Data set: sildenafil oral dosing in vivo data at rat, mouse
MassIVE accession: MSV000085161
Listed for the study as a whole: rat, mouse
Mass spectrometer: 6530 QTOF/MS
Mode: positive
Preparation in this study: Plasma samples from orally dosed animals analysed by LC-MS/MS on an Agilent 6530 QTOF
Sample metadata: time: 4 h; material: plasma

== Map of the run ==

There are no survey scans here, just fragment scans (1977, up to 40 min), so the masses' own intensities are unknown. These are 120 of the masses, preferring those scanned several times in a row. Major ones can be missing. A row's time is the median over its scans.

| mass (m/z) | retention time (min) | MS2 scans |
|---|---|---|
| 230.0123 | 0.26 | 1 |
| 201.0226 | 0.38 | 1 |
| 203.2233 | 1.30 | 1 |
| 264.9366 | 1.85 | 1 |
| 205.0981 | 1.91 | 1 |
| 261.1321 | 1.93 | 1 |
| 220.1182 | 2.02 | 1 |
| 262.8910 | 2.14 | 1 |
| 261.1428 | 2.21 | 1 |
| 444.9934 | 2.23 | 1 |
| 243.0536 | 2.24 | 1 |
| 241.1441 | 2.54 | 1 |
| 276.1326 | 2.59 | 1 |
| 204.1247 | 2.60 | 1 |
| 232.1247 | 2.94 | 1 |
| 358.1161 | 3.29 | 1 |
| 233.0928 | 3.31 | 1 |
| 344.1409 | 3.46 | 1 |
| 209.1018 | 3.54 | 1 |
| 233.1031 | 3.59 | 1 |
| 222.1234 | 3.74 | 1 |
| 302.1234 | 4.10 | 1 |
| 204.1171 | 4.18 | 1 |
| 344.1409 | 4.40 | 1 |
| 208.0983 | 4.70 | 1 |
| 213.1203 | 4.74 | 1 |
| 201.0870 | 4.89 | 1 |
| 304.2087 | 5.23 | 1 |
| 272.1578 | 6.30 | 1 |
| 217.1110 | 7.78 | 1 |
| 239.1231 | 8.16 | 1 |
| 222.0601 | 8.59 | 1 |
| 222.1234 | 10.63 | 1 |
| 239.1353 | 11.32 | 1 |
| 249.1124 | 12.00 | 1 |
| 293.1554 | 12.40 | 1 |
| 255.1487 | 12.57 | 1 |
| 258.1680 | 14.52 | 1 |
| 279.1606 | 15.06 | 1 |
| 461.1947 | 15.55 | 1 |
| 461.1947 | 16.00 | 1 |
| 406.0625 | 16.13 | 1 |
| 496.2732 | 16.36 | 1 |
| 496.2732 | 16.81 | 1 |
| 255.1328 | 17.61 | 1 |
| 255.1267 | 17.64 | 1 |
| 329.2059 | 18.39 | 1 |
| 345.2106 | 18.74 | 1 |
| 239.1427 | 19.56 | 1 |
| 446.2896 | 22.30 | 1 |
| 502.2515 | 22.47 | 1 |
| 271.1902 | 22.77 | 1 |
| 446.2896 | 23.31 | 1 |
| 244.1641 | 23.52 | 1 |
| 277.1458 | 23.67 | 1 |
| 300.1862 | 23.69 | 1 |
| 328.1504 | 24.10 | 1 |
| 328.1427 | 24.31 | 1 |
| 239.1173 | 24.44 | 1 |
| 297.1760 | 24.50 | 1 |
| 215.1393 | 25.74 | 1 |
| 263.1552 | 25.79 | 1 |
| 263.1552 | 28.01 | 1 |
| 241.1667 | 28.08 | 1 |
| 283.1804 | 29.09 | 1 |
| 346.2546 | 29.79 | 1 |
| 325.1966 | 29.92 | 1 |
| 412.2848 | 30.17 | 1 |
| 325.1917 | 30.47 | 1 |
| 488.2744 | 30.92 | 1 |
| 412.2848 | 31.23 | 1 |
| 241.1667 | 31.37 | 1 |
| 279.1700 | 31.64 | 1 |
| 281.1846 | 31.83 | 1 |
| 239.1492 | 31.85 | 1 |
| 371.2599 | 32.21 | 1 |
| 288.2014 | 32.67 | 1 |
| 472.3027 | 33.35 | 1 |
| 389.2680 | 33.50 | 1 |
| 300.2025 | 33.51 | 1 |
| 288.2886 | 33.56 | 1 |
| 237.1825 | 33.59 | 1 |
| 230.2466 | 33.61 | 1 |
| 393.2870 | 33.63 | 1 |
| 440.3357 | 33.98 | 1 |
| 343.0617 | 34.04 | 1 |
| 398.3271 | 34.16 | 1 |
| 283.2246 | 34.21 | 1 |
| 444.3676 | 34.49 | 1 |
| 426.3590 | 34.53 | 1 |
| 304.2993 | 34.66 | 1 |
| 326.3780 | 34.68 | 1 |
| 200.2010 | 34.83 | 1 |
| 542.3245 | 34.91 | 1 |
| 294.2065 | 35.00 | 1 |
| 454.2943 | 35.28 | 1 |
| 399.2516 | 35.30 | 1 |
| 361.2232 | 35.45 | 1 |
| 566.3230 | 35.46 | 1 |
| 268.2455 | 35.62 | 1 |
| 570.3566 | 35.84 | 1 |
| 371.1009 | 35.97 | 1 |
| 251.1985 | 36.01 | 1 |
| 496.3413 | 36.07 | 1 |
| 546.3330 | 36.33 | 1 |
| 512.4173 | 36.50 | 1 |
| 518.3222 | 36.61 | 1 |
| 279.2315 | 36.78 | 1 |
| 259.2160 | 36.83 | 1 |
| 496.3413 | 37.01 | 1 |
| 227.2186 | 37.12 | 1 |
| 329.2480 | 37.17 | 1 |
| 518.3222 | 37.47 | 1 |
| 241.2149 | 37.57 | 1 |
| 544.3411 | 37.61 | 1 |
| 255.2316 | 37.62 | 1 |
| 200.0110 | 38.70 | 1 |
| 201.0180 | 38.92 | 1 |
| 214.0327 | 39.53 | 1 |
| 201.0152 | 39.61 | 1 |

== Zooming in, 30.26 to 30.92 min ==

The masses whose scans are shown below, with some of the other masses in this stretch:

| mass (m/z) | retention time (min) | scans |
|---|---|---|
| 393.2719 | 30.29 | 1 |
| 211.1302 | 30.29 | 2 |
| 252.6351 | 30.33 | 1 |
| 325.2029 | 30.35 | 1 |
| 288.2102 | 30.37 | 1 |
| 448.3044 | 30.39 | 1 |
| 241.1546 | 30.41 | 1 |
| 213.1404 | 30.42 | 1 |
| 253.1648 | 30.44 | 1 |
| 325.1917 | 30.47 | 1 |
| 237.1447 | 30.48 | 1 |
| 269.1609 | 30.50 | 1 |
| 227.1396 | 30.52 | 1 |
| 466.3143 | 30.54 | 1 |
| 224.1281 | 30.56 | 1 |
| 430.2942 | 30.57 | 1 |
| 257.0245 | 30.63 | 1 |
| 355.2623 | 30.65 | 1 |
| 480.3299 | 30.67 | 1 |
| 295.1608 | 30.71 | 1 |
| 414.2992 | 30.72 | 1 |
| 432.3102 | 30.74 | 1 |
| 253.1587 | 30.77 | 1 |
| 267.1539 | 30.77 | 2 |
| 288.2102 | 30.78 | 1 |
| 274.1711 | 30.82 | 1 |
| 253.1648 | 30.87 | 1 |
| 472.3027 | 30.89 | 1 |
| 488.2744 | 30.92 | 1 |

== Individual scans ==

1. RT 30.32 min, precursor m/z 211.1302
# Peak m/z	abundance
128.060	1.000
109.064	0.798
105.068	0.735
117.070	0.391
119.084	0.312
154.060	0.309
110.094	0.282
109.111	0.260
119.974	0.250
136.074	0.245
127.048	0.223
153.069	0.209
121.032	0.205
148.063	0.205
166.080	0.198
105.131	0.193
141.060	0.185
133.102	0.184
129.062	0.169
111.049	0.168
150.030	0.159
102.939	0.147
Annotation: No annotation.

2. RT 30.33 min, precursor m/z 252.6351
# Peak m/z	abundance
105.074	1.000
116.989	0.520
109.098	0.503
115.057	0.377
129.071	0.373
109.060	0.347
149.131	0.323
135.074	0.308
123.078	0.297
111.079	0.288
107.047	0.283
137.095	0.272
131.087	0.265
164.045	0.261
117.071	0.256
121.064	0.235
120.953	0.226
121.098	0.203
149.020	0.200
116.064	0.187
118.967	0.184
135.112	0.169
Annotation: No annotation.

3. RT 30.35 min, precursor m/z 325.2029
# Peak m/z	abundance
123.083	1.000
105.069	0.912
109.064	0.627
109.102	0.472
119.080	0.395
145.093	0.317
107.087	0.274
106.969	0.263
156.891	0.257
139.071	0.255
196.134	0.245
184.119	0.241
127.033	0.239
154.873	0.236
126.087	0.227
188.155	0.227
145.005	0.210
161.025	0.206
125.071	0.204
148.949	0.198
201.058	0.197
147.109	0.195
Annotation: Fragments with one fitting formula: 119.080 C4H11N2O2+, 109.102 C8H13+, 107.087 C8H11+.

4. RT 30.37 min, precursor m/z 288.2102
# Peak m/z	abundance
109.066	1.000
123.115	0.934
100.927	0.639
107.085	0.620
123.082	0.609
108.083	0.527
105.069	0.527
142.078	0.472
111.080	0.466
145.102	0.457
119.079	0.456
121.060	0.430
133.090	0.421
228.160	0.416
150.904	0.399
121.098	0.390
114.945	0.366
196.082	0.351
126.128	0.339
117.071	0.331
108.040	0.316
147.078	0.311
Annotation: Fragments with one fitting formula: 126.128 C8H16N+.

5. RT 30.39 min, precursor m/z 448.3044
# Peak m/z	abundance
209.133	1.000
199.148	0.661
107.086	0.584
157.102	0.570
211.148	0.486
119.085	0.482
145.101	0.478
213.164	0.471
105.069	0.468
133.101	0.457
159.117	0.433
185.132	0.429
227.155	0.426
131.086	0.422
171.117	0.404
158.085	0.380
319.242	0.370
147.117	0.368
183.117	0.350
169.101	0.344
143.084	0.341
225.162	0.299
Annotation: [M+H-H2O]+ of C26H43NO6; a weak lead is glycocholic acid, CC(CCC(=O)NCC(=O)O)C1CCC2C3C(O)CC4CC(O)CCC4(C)C3CC(O)C12C or something close to it.
Possible structures for C26H43NO6 [M+H-H2O]+ (probability):
glycocholic acid, CC(CCC(=O)NCC(=O)O)C1CCC2C3C(O)CC4CC(O)CCC4(C)C3CC(O)C12C: 0.16
CC(CCC(=O)NCC(=O)O)C1CCC2C3(O)CCC4CC(O)CCC4(C)C3CC(O)C12C: 0.04
other: 0.80
Peaks:
105.069 = C8H9+
107.086 = C8H11+
119.085 = C9H11+
131.086 = C10H11+
133.101 = C10H13+
143.084 = C11H11+
145.101 = C11H13+
147.117 = C11H15+
157.102 = C12H13+
159.117 = C12H15+
169.101 = C13H13+
171.117 = C13H15+
183.117 = C14H15+
185.132 = C14H17+
199.148 = C15H19+
209.133 = C16H17+
211.148 = C16H19+
213.164 = C16H21+
225.162 = C17H21+
319.242 = C24H31+

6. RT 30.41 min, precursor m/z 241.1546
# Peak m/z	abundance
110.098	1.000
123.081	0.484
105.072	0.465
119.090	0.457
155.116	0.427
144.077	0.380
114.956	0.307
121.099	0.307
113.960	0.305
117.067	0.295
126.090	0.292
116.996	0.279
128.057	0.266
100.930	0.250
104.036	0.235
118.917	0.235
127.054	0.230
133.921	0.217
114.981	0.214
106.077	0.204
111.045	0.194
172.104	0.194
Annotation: Best ion formula, uncertain: C12H21N2O3+. This scan alone may not settle the call. Some main peaks are unassigned, so the spectrum may be mixed.

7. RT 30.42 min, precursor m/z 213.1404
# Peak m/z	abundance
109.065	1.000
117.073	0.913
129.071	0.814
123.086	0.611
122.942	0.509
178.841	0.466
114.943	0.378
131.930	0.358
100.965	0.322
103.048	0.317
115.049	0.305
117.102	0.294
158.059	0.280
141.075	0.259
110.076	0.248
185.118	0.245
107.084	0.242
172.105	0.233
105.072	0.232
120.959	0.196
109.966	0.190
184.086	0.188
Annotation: Fragments with one fitting formula: 129.071 C10H9+.

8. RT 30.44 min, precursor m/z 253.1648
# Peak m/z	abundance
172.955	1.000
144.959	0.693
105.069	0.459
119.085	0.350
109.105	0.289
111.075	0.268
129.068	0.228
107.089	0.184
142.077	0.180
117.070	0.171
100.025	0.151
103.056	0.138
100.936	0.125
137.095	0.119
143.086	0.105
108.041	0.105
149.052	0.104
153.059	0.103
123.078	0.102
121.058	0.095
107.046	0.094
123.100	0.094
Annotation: Not annotated.

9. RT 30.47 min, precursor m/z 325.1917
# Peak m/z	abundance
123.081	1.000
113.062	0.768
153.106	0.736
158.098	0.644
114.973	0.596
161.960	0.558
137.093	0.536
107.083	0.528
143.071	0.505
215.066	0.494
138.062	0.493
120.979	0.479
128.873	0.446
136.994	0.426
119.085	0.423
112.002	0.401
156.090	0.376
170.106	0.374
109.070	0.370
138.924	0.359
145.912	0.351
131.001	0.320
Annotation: Best ion formula, uncertain: C20H25N2O2+. Some main peaks are unassigned, so the spectrum may be mixed.

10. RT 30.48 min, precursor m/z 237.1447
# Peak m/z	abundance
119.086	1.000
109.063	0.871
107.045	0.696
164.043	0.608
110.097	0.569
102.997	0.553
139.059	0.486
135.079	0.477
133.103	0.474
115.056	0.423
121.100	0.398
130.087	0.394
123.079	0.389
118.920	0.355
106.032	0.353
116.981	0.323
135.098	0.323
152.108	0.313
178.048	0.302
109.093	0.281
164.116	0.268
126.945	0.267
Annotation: Fragments with one fitting formula: 130.087 C6H12NO2+, 110.097 C7H12N+.

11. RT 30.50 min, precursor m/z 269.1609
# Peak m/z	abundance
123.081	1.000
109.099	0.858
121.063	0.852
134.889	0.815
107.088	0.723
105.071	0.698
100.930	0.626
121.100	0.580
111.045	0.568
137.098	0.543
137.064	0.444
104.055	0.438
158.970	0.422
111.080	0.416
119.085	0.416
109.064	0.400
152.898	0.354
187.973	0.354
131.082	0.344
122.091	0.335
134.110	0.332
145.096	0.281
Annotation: Fragments with one fitting formula: 119.085 C9H11+.

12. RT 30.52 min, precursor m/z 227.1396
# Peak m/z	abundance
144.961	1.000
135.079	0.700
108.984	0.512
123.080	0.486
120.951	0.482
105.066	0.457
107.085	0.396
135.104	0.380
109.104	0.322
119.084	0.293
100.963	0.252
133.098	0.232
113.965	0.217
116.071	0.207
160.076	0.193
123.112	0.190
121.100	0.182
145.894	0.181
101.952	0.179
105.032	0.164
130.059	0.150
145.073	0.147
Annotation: Fragments with one fitting formula: 116.071 C5H10NO2+.

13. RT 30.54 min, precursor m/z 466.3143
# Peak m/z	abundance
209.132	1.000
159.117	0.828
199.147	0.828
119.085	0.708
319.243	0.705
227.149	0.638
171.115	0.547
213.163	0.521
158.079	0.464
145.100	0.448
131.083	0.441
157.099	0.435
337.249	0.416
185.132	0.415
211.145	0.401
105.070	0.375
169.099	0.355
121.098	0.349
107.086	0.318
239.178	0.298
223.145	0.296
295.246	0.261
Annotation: Ion formula C26H44NO6+; adduct and structure open.

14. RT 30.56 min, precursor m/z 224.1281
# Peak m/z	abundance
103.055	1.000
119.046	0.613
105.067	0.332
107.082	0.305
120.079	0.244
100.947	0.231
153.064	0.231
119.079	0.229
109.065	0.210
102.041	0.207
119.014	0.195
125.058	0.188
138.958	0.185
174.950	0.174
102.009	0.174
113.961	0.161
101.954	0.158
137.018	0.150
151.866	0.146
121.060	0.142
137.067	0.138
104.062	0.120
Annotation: Best ion formula, uncertain: C12H18NO3+. Some main peaks are unassigned, so the spectrum may be mixed.

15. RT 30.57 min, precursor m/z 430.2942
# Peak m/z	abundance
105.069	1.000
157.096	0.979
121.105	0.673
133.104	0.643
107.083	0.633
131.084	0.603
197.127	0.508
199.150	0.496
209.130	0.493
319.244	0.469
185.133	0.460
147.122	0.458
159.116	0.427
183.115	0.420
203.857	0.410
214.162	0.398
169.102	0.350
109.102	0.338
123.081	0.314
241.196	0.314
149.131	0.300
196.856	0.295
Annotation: Best ion formula, uncertain: C26H40NO4+. Some main peaks are unassigned, so the spectrum may be mixed.

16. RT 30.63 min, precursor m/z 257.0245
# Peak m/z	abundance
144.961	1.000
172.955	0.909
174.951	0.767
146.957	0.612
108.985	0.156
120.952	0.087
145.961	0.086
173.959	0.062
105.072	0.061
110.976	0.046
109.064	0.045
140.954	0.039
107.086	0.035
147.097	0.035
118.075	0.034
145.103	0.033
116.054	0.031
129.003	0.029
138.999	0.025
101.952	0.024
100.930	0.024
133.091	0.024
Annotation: Likely inorganic or metal-containing ion.

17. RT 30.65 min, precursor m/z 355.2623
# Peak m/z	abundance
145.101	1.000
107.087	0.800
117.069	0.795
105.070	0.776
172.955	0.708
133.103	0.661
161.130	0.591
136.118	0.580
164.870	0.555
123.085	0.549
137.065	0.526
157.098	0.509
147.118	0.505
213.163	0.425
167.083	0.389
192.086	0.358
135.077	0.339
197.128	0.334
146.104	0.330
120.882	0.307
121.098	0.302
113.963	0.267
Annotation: Best ion formula, uncertain: C24H35O2+. Some main peaks are unassigned, so the spectrum may be mixed.

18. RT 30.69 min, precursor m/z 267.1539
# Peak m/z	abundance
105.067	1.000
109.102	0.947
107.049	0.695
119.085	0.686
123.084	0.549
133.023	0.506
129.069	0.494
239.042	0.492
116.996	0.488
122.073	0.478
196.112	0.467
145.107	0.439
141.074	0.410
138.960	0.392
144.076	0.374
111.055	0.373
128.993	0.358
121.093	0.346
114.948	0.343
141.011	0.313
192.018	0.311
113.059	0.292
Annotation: Fragments with one fitting formula: 145.107 C5H13N4O+, 144.076 C5H10N3O2+, 111.055 C5H7N2O+, 109.102 C8H13+.

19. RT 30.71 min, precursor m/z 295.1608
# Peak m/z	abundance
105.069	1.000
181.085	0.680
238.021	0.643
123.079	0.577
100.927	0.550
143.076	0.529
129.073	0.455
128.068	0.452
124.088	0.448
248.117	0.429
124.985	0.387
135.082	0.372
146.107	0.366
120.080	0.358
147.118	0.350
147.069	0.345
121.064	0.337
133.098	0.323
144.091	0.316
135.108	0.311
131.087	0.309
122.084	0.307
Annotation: Not annotated.

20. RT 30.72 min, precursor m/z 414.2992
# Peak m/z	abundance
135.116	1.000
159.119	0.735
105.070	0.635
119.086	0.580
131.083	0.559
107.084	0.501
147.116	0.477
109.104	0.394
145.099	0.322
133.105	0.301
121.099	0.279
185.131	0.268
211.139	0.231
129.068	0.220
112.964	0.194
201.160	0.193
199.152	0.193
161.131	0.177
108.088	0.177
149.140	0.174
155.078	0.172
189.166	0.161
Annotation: Ion formula C26H40NO3+; adduct and structure open. Some main peaks are unassigned, so the spectrum may be mixed.

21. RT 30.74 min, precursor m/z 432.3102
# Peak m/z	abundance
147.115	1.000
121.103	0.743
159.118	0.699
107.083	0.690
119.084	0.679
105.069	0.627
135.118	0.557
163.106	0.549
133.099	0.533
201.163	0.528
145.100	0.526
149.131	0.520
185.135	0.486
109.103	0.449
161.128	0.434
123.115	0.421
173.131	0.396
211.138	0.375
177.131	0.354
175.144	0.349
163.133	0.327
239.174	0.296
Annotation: Best ion formula, uncertain: C26H42NO4+. This scan alone may not settle the call. Some main peaks are unassigned, so the spectrum may be mixed.

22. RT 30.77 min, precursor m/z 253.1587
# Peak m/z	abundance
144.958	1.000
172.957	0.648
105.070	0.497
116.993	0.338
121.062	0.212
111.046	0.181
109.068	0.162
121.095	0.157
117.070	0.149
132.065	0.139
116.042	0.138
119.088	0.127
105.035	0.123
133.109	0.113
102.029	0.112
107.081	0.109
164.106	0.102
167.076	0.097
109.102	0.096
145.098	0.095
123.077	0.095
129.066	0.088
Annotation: Fragments with one fitting formula: 117.070 C9H9+, 109.102 C8H13+, 107.081 C3H11N2O2+, 105.070 C8H9+.

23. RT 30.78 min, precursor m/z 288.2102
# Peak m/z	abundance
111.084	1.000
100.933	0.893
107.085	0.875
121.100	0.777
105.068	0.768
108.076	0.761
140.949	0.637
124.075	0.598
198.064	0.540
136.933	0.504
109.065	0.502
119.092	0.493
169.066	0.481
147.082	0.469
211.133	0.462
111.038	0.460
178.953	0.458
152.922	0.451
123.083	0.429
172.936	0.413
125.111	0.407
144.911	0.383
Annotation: Unassigned.

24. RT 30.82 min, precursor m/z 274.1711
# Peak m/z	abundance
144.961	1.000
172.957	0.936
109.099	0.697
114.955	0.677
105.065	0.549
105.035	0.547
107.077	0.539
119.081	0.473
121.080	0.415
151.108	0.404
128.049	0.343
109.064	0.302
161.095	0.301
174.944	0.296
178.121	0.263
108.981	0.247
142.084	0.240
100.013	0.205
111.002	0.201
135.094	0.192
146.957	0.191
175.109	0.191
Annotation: Fragments with one fitting formula: 105.065 C3H9N2O2+.

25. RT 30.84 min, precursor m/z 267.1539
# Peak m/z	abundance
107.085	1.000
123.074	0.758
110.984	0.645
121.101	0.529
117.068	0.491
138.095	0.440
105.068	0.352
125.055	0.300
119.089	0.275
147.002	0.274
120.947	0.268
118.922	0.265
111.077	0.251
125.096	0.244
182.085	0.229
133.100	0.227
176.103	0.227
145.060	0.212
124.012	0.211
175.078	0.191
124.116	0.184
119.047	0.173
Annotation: Fragments with one fitting formula: 121.101 C9H13+, 107.085 C8H11+.

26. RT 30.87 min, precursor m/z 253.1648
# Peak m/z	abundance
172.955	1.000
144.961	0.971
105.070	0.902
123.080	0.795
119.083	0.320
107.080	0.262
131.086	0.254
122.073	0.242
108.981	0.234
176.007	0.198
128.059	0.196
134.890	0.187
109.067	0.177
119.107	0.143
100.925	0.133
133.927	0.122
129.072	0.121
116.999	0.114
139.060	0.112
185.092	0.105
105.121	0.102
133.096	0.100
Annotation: Fragments with one fitting formula: 133.096 C5H13N2O2+, 119.107 C6H15O2+, 107.080 C3H11N2O2+.

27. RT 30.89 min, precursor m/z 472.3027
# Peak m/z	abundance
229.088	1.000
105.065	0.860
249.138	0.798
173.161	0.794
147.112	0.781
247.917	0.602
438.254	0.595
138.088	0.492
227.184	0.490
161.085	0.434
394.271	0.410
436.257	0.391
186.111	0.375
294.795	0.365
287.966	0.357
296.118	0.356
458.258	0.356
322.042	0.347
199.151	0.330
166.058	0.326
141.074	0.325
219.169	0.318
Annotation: Fragments with one fitting formula: 147.112 C6H15N2O2+, 105.065 C3H9N2O2+.

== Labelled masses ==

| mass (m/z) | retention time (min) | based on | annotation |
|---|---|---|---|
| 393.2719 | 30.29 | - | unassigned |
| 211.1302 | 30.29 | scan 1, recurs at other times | unassigned (perhaps background, or a peak's tail) |
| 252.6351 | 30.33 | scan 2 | unassigned |
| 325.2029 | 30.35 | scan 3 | unassigned |
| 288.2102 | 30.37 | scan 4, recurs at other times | unassigned (perhaps background, or a peak's tail) |
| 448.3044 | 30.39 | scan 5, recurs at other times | tentatively glycocholic acid or an isomer, C26H43NO6 [M+H-H2O]+ (perhaps background, or a peak's tail) |
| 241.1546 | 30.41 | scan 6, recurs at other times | tentatively C12H21N2O3+ (the spectrum may be mixed) (perhaps background, or a peak's tail) |
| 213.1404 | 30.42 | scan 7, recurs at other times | unassigned (perhaps background, or a peak's tail) |
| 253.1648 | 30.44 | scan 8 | unassigned |
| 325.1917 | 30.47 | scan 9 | tentatively C20H25N2O2+ (the spectrum may be mixed) |
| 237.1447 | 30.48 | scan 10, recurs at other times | unassigned (perhaps background, or a peak's tail) |
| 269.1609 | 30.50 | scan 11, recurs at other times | unassigned (perhaps background, or a peak's tail) |
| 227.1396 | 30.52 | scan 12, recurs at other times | unassigned (perhaps background, or a peak's tail) |
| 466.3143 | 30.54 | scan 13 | probably C26H44NO6+ |
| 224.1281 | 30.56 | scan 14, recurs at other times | tentatively C12H18NO3+ (the spectrum may be mixed) (perhaps background, or a peak's tail) |
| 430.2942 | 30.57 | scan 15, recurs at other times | tentatively C26H40NO4+ (the spectrum may be mixed) (perhaps background, or a peak's tail) |
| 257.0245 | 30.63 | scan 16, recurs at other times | probably an inorganic or metal-containing ion (perhaps background, or a peak's tail) |
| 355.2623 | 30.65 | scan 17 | tentatively C24H35O2+ (the spectrum may be mixed) |
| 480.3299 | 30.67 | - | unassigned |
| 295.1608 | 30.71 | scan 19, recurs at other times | unassigned (perhaps background, or a peak's tail) |
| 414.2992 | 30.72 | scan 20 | probably C26H40NO3+ (the spectrum may be mixed) |
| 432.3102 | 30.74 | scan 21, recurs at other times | tentatively C26H42NO4+ (the spectrum may be mixed) (perhaps background, or a peak's tail) |
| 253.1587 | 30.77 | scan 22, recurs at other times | unassigned (perhaps background, or a peak's tail) |
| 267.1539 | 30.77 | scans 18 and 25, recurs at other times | unassigned (perhaps background, or a peak's tail) |
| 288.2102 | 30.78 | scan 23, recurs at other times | unassigned (perhaps background, or a peak's tail) |
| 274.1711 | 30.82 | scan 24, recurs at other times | unassigned (perhaps background, or a peak's tail) |
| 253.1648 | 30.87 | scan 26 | unassigned |
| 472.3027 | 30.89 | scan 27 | unassigned |
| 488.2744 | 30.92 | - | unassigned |